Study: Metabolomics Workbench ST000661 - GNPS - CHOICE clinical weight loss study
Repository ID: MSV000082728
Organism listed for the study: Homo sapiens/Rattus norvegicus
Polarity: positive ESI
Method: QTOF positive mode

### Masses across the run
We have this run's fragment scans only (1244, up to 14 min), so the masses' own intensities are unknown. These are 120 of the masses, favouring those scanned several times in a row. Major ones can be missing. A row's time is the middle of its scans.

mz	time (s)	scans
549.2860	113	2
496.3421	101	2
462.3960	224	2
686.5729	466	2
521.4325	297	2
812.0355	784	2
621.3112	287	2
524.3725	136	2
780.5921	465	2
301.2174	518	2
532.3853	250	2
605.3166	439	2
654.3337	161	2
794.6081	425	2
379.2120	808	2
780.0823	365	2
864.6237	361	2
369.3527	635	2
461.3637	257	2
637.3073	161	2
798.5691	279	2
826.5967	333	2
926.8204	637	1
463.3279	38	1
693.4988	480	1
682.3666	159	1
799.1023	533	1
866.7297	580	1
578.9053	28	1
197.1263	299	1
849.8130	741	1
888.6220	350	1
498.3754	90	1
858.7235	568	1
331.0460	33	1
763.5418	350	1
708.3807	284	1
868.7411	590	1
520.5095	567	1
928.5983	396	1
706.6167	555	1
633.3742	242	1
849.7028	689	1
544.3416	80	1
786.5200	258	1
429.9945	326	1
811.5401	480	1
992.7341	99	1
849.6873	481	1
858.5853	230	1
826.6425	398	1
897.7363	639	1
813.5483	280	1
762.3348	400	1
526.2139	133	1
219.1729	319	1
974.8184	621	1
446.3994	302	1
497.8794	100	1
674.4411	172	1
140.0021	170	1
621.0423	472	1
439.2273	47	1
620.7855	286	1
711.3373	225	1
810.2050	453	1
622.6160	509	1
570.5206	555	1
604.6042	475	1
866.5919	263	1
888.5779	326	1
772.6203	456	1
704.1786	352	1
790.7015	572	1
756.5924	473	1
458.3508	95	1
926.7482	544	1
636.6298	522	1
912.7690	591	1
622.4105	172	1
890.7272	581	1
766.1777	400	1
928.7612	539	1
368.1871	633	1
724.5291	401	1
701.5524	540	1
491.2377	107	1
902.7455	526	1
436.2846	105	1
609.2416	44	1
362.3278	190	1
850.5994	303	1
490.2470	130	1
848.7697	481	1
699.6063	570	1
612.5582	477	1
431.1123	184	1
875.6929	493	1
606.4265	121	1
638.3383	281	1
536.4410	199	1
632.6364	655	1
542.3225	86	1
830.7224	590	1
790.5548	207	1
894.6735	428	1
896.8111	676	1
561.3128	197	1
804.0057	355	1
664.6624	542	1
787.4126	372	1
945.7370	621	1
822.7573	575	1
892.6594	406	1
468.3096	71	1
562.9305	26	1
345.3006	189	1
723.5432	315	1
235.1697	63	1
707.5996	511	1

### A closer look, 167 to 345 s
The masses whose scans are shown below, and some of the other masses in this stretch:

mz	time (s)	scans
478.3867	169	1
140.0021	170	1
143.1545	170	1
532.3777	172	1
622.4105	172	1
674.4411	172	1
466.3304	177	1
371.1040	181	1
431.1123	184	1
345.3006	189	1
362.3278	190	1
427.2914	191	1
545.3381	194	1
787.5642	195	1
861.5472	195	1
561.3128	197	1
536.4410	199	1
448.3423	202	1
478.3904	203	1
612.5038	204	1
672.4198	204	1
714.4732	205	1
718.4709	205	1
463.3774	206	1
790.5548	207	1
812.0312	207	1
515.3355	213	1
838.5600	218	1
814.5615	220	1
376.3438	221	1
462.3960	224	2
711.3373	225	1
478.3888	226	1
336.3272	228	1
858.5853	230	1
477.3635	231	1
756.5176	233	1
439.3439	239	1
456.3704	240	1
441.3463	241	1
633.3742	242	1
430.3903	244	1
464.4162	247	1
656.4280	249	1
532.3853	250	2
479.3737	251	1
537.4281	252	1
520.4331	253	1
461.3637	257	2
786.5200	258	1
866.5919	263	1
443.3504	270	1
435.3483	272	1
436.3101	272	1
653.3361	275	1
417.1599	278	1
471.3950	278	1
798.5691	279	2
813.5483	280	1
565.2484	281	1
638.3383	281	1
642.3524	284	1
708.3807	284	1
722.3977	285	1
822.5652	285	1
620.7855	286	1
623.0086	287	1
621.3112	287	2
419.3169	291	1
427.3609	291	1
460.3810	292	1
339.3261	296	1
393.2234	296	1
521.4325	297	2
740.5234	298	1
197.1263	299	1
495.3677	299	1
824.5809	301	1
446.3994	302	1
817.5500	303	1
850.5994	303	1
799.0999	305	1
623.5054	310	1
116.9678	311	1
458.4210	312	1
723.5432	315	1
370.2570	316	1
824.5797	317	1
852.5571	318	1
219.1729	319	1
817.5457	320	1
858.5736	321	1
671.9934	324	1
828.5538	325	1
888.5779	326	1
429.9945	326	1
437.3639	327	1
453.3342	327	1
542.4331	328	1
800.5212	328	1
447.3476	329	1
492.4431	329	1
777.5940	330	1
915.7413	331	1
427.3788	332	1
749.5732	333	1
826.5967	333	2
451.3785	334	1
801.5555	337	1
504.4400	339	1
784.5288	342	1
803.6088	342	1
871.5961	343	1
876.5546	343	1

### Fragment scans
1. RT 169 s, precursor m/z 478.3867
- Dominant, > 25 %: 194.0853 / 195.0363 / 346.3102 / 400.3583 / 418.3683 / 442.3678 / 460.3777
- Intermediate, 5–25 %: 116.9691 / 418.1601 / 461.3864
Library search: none. Formula: undetermined. Precursor loses H2O to 460.3777.

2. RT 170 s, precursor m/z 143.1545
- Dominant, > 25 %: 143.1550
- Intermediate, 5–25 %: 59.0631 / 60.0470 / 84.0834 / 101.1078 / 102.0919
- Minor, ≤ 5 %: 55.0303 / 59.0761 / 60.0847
Ion formula probably C8H19N2+. This spectrum alone may not be enough to confirm it.

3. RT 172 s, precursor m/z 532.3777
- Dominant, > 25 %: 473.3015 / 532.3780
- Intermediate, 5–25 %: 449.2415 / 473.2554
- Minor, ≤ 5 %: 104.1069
C26H56NNaO6P+; most likely C26H56NO6P as [M+Na]+. No structure assigned. Likely class: Glycerophospholipids. A better scan would help confirm this.

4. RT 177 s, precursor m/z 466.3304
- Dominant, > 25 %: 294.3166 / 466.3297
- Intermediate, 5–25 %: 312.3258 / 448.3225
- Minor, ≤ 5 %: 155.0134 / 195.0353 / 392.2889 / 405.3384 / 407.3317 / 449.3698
Fragment formulas: 448.3225 C23H47NO5P+, 407.3317 C22H48O4P+, 312.3258 C20H42NO+, 294.3166 C20H40N+. C23H49NO6P+; most likely C23H48NO6P as [M+H]+. No structure assigned. Likely class: Glycerophospholipids.

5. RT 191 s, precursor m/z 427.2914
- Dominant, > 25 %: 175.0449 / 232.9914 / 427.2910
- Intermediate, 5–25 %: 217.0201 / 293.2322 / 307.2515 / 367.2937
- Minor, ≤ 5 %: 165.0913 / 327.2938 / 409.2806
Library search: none. Formula: undetermined. Precursor loses H2O to 409.2806.

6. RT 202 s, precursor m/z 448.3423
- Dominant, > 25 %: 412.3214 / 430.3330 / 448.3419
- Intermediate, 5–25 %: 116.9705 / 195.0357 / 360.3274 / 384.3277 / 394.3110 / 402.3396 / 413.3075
Fragment formulas: 430.3330 C27H44NO3+, 412.3214 C27H42NO2+. The ion is C27H46NO4+.

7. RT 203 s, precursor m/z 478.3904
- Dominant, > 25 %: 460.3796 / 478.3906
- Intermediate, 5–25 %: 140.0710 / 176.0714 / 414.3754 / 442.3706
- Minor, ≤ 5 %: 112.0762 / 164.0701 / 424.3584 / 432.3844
The ion is C29H52NO4+.

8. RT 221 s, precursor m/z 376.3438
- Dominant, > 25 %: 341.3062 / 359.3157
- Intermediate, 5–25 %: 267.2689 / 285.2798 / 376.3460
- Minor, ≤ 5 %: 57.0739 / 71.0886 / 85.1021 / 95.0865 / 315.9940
Assigned product ions: 359.3157 C21H43O4+, 341.3062 C21H41O3+, 285.2798 C18H37O2+, 267.2689 C18H35O+, 95.0865 C7H11+. C21H46NO4+; most likely C21H42O4 as [M+NH4]+. No structure assigned. Likely class: Glycerolipids.

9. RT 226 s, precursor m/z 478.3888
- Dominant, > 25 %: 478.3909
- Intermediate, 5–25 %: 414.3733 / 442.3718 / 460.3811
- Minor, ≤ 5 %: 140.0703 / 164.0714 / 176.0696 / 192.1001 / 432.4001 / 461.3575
Assigned ions: 460.3811 C29H50NO3+, 442.3718 C29H48NO2+, 414.3733 C28H48NO+, 140.0703 C7H10NO2+. The ion is C29H52NO4+.

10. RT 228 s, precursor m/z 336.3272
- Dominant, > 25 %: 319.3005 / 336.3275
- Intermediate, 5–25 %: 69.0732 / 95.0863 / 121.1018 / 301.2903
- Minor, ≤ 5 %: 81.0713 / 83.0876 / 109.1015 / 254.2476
Assigned ions: 319.3005 C22H39O+, 301.2903 C22H37+, 254.2476 C16H32NO+, 121.1018 C9H13+, 109.1015 C8H13+, 95.0863 C7H11+. The ion is C22H42NO+.

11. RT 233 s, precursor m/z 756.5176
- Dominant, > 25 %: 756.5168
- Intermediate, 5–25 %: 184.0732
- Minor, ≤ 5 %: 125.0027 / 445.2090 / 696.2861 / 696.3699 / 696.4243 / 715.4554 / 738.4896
Tentatively the lipid PS O-35:4 (C41H74NO9P, [M+H]+).

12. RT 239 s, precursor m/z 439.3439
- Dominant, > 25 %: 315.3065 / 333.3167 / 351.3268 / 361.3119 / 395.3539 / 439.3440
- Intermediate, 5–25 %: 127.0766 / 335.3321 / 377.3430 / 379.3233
Fragments: 395.3539 C25H47O3+, 379.3233 C24H43O3+, 361.3119 C24H41O2+, 351.3268 C23H43O2+, 333.3167 C23H41O+, 315.3065 C23H39+. C26H47O5+; most likely C26H46O5 as [M+H]+. No structure assigned.
Candidates for C26H46O5 [M+H]+, with the chance of each:
  CCCCCCCCCCCCCCCCCC=C1CC(CO)(COC(C)=O)OC1=O: 46%
  none of these: 54%

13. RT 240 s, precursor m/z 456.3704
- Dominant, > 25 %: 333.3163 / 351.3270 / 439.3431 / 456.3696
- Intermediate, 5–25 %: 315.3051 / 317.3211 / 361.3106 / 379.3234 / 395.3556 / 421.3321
Elutes with scan 12, and the two masses fit one molecule, C26H46O5, as [M+H]+ there and [M+NH4]+ here. The ion is then C26H50NO5+.
Candidates for C26H46O5 [M+NH4]+, with the chance of each:
  CCCCCCCCCCCCCCCCCC=C1CC(CO)(COC(C)=O)OC1=O: 46%
  none of these: 54%

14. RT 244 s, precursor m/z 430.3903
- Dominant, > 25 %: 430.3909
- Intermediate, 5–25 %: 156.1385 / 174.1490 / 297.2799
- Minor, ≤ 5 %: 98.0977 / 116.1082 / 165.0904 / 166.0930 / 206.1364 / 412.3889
Fragments: 297.2799 C19H37O2+, 174.1490 C9H20NO2+. C25H52NO4+; most likely C25H51NO4 as [M+H]+. No structure assigned. Likely class: Fatty Acyls.
Candidates for C25H51NO4 [M+H]+, with the chance of each:
  CCCCCCCCCCCCCCCC(=O)OC(C)CN(CC(C)O)CC(C)O (in silico): 17%
  none of these: 83%

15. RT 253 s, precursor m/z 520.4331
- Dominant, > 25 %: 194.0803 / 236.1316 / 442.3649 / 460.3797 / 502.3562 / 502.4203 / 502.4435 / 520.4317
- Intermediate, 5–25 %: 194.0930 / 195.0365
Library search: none. Formula: undetermined. Precursor loses H2O to 502.4203.

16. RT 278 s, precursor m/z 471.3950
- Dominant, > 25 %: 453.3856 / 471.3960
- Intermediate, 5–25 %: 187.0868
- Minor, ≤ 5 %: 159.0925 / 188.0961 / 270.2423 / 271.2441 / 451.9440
Assigned product ions: 453.3856 C30H49N2O+, 271.2441 C20H31+, 187.0868 C11H11N2O+. Ion formula probably C30H51N2O2+.

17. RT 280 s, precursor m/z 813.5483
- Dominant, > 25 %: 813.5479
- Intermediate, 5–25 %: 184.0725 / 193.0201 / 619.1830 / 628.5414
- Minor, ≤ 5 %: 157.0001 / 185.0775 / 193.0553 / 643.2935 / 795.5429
Ion formula probably C44H79NO10P+. What was isolated is the M+1 isotope of that ion.

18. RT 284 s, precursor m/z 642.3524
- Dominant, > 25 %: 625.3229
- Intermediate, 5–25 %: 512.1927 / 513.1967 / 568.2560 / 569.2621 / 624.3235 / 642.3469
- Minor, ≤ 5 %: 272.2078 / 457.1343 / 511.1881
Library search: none. Tentative formulas, best first: C32H52NO12+, score 0.35.

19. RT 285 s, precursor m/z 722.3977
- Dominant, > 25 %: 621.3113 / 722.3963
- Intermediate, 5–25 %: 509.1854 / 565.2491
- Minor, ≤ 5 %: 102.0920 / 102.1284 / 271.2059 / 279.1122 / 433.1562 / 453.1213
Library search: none. Tentative formulas, best first: C34H60NO15+, score 0.53. Assuming C34H60NO15+: assigned product ions: 621.3113 C29H49O14+, 565.2491 C25H41O14+.

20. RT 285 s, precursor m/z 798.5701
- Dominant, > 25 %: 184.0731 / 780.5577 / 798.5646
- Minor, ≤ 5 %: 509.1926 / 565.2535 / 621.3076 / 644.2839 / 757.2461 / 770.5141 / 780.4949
C44H81NO9P+; most likely C44H80NO9P as [M+H]+. No structure assigned. Likely class: Glycerophospholipids.

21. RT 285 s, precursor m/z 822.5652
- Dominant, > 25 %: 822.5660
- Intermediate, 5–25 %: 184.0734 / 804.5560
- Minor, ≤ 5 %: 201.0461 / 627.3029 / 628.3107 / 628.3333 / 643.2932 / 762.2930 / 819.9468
Likely the lipid PC 38:6;O (C46H80NO9P, [M+H]+). A better scan would help confirm this.

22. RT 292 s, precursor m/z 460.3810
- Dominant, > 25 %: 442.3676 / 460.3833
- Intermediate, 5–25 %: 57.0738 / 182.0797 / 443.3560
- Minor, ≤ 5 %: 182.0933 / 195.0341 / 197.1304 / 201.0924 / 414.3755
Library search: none. Tentative formulas, best first: C29H50NO3+, score 0.92. The first would be C29H49NO3 as [M+H]+. Assuming C29H50NO3+: fragments: 442.3676 C29H48NO2+, 201.0924 C13H13O2+. Precursor loses NH3 to 443.3560.

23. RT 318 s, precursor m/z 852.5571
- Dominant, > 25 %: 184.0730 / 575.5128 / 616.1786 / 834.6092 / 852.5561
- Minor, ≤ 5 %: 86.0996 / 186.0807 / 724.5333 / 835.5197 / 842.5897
PC 42:11, C50H78NO8P, [M+H]+; phosphatidylcholine by its class-specific fragments.

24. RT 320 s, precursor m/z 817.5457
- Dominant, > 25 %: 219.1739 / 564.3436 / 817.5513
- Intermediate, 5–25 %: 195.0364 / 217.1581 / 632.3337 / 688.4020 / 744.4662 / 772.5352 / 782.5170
Fragment formulas: 632.3337 C36H46N3O7+, 564.3436 C33H46N3O5+. C48H73N4O7+; most likely C48H69N3O7 as [M+NH4]+. No structure assigned. Likely class: Benzene and substituted derivatives.
Candidates for C48H69N3O7 [M+NH4]+, with the chance of each:
  CC(C)(C)c1cc(Cn2c(=O)n(Cc3cc(C(C)(C)C)c(O)c(C(C)(C)C)c3)c(=O)n(C(O)c3cc(C(C)(C)C)c(O)c(C(C)(C)C)c3)c2=O)cc(C(C)(C)C)c1O (in silico): 12%
  CC(C)(C)c1cc(Cn2c(=O)n(Cc3cc(C(C)(C)C)c(O)c(C(C)(C)C)c3)c(=O)n(Cc3cc(C(C)(C)C)c(O)c(C(C)(C)CO)c3)c2=O)cc(C(C)(C)C)c1O (in silico): 4%
  none of these: 84%

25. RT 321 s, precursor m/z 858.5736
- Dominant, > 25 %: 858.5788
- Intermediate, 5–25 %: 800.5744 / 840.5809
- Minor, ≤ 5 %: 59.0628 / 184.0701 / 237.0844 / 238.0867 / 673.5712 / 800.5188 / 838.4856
Ion formula probably C50H76N5O7+. This ion alone may not settle the call.

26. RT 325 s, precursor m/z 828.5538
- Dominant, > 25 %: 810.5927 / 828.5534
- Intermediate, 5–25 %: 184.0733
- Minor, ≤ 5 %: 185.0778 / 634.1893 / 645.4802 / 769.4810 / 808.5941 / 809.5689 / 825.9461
Assigned ions: 769.4810 C45H70O8P+, 184.0733 C5H15NO4P+. Ion formula probably C48H79NO8P+.

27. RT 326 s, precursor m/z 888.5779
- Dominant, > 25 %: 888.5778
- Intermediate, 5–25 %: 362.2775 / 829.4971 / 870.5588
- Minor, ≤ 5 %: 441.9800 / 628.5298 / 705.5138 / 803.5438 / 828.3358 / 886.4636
Ion formula probably C50H83NO10P+. A better scan would help confirm this.

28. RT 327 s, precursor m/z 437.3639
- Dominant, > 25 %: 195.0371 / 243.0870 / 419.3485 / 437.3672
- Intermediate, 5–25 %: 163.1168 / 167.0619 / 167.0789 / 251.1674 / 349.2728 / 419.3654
Ion formula probably C27H49O4+. A better scan would help confirm this.

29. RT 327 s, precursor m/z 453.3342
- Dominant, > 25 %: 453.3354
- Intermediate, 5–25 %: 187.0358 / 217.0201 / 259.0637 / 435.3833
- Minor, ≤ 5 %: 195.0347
Ion formula probably C28H46NaO3+. This ion alone may not settle the call.

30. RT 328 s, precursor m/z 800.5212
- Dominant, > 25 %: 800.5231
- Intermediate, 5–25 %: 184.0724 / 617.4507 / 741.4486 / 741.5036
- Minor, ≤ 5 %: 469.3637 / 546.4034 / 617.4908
Ion formula probably C44H76NNaO8P+. Likely class: Glycerophospholipids.

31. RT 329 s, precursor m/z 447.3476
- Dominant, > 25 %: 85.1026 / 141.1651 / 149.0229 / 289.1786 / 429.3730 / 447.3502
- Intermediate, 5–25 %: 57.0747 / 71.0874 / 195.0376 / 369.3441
Fragments: 149.0229 C8H5O3+, 141.1651 C10H21+. The ion is C28H47O4+.

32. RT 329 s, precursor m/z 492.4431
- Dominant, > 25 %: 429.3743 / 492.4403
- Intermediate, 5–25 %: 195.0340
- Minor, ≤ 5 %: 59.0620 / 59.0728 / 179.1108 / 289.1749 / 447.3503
Ion formula probably C31H58NO3+.

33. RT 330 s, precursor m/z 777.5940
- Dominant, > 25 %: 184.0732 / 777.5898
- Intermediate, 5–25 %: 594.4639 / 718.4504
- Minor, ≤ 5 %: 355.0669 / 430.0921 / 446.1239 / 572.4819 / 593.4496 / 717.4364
Ion formula probably C45H82N2O6P+. A better scan would help confirm this.

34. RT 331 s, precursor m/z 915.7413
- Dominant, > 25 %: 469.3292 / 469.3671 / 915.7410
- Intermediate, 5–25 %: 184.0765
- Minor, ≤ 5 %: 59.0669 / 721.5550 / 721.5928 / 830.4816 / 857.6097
Ion formula probably C58H100NaO6+. This ion alone may not settle the call.

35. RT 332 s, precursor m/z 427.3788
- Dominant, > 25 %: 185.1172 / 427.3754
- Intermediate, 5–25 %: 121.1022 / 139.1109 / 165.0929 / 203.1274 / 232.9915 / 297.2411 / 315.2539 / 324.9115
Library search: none. Tentative formulas, best first: C26H51O4+, score 0.39. By mass alone: 121.1022 C9H13+.

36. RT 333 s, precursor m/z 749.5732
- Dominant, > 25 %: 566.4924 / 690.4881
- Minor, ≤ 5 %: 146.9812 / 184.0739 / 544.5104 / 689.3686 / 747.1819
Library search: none. Tentative formulas, best first: C48H77O6+, score 0.23.

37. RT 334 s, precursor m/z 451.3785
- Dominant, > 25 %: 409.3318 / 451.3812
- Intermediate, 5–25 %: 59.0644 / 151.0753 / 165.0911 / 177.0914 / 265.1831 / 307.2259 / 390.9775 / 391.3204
Ion formula probably C28H51O4+. A better scan would help confirm this.

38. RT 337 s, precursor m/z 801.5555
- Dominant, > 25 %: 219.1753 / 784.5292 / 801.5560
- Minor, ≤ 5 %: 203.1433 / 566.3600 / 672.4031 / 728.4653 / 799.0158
Peaks explained: 784.5292 C48H70N3O6+, 728.4653 C44H62N3O6+, 219.1753 C15H23O+. [M+NH4]+ of C48H69N3O6; best candidate, uncertain: Irganox 3114, CC(C)(C)c1cc(Cn2c(=O)n(Cc3cc(C(C)(C)C)c(O)c(C(C)(C)C)c3)c(=O)n(Cc3cc(C(C)(C)C)c(O)c(C(C)(C)C)c3)c2=O)cc(C(C)(C)C)c1O. Likely class: Benzene and substituted derivatives.
Candidates for C48H69N3O6 [M+NH4]+, with the chance of each:
  Irganox 3114, CC(C)(C)c1cc(Cn2c(=O)n(Cc3cc(C(C)(C)C)c(O)c(C(C)(C)C)c3)c(=O)n(Cc3cc(C(C)(C)C)c(O)c(C(C)(C)C)c3)c2=O)cc(C(C)(C)C)c1O: 66%
  none of these: 34%

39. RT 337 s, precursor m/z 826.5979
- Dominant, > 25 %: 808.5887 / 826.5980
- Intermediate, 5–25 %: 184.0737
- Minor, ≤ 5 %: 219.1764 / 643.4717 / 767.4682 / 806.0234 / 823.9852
Likely the lipid PC 38:4;O (C46H84NO9P, [M+H]+). A better scan would help confirm this.

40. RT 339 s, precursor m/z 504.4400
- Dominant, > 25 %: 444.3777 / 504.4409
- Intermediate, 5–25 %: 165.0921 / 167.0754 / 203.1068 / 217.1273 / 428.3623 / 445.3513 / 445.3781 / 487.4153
Ion formula probably C32H58NO3+. A better scan would help confirm this.

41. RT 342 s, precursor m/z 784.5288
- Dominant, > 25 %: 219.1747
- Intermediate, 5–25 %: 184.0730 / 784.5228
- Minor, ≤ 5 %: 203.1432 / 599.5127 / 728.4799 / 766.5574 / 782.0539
Elutes with scan 38, and the two masses fit one molecule, C48H69N3O6, as [M+NH4]+ there and [M+H]+ here. [M+H]+ of C48H69N3O6; best candidate, uncertain: Irganox 3114, CC(C)(C)c1cc(Cn2c(=O)n(Cc3cc(C(C)(C)C)c(O)c(C(C)(C)C)c3)c(=O)n(Cc3cc(C(C)(C)C)c(O)c(C(C)(C)C)c3)c2=O)cc(C(C)(C)C)c1O. Likely class: Benzene and substituted derivatives.
Candidates for C48H69N3O6 [M+H]+, with the chance of each:
  Irganox 3114, CC(C)(C)c1cc(Cn2c(=O)n(Cc3cc(C(C)(C)C)c(O)c(C(C)(C)C)c3)c(=O)n(Cc3cc(C(C)(C)C)c(O)c(C(C)(C)C)c3)c2=O)cc(C(C)(C)C)c1O: 60%
  CC(C)(C)c1cc(Cn2c(=O)n(Cc3cc(C(C)(C)C)c(O)c(C(C)(C)C)c3)c(=O)n(Cc3ccc(C(C)(C)C)c(O)c3C(C)(C)C)c2=O)cc(C(C)(C)C)c1O: 3%
  none of these: 37%

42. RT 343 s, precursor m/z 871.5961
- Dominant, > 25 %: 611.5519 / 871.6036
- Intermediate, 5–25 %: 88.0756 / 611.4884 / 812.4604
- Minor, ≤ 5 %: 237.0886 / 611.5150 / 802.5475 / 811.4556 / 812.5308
Likely the lipid PC 42:10 (C50H80NO8P, [M+NH4]+). This ion alone may not settle the call.

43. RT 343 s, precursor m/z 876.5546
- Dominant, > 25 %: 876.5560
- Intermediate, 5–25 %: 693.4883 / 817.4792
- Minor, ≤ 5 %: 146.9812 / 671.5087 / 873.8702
Appears at about the same time as scan 42, and the two masses fit one molecule, C50H80NO8P, as [M+NH4]+ there and [M+Na]+ here. That would make the ion C50H80NNaO8P+.

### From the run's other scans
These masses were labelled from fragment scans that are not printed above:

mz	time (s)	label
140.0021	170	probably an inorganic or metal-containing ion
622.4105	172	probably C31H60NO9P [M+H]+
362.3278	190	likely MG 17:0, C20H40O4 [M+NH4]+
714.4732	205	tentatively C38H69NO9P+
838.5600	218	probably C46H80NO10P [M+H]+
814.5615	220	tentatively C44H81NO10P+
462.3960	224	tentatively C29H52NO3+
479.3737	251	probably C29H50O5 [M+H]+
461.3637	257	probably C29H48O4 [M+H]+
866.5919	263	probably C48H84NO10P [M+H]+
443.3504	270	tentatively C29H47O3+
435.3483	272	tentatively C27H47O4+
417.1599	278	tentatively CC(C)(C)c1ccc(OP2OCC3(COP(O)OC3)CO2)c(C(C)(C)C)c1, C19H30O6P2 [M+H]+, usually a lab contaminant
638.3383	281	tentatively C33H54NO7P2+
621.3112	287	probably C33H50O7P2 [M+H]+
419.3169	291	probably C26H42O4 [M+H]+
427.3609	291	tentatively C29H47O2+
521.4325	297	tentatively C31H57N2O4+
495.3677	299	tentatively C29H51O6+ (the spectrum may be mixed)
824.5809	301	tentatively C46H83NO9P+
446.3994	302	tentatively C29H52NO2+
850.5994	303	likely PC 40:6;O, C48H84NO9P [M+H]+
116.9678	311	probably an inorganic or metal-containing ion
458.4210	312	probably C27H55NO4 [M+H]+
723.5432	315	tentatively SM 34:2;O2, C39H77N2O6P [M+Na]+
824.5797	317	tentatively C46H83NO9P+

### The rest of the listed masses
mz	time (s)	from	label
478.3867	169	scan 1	unassigned
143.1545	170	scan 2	tentatively C8H19N2+
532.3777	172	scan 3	probably C26H56NO6P [M+Na]+
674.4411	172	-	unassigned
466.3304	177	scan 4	probably C23H48NO6P [M+H]+
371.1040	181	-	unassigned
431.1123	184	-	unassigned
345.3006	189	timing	probably [M+H]+ of the molecule that gives 362.3278 (likely MG 17:0)
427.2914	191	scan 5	unassigned
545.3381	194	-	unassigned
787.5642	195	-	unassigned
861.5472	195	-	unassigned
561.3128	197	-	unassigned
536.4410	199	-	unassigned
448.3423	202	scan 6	C27H46NO4+
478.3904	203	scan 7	C29H52NO4+
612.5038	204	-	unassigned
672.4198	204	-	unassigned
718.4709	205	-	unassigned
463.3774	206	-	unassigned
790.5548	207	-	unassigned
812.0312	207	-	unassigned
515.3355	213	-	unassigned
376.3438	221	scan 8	probably C21H42O4 [M+NH4]+
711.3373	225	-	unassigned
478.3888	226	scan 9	C29H52NO4+
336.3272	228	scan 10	C22H42NO+
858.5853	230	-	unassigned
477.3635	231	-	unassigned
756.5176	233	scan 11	tentatively PS O-35:4, C41H74NO9P [M+H]+
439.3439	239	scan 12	probably C26H46O5 [M+H]+
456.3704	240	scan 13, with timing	probably [M+NH4]+ of the molecule that gives 439.3439 (C26H46O5)
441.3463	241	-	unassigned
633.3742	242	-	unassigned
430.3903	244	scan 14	probably C25H51NO4 [M+H]+
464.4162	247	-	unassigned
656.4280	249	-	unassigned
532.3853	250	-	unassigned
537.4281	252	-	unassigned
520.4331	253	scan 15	unassigned
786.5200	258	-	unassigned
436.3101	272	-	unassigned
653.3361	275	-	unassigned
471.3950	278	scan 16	tentatively C30H51N2O2+
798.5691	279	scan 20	probably C44H80NO9P [M+H]+
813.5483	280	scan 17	perhaps an isotope peak of C44H79NO10P+
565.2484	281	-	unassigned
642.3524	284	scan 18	unassigned
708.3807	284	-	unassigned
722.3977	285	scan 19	unassigned
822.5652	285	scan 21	likely PC 38:6;O, C46H80NO9P [M+H]+
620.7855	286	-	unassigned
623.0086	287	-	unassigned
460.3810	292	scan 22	unassigned
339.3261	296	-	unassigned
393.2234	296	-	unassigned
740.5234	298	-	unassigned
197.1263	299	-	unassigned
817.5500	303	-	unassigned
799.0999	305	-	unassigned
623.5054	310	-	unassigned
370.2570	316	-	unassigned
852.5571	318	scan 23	PC 42:11, C50H78NO8P [M+H]+
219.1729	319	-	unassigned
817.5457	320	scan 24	probably C48H69N3O7 [M+NH4]+
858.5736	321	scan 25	tentatively C50H76N5O7+
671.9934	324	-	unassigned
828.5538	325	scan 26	tentatively C48H79NO8P+
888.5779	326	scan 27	tentatively C50H83NO10P+
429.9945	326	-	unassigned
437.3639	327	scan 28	tentatively C27H49O4+
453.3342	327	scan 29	tentatively C28H46NaO3+
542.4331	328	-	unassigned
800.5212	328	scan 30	tentatively C44H76NNaO8P+
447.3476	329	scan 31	probably C28H47O4+
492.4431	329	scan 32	tentatively C31H58NO3+
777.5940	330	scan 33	tentatively C45H82N2O6P+
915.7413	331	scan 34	tentatively C58H100NaO6+
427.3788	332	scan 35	unassigned
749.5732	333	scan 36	unassigned
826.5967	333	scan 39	likely PC 38:4;O, C46H84NO9P [M+H]+
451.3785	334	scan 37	tentatively C28H51O4+
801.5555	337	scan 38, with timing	probably [M+NH4]+ of the molecule that gives 784.5288 (tentatively Irganox 3114), usually a lab contaminant
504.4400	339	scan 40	tentatively C32H58NO3+
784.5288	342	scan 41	tentatively Irganox 3114, C48H69N3O6 [M+H]+, usually a lab contaminant
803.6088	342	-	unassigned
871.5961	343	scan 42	likely PC 42:10, C50H80NO8P [M+NH4]+
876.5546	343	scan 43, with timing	probably [M+Na]+ of the molecule that gives 871.5961 (likely PC 42:10)

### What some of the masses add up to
- At 190 s, 2 masses probably come from one molecule, likely MG 17:0 (C20H40O4): 362.3278 [M+NH4]+ and 345.3006 [M+H]+.
- At 239 s, 2 masses probably come from one molecule, C26H46O5: 439.3439 [M+H]+ and 456.3704 [M+NH4]+.
- At 342 s, 2 masses probably come from one molecule, tentatively Irganox 3114 (C48H69N3O6), usually a lab contaminant: 784.5288 [M+H]+ and 801.5555 [M+NH4]+.
- At 343 s, 2 masses probably come from one molecule, likely PC 42:10 (C50H80NO8P): 871.5961 [M+NH4]+ and 876.5546 [M+Na]+.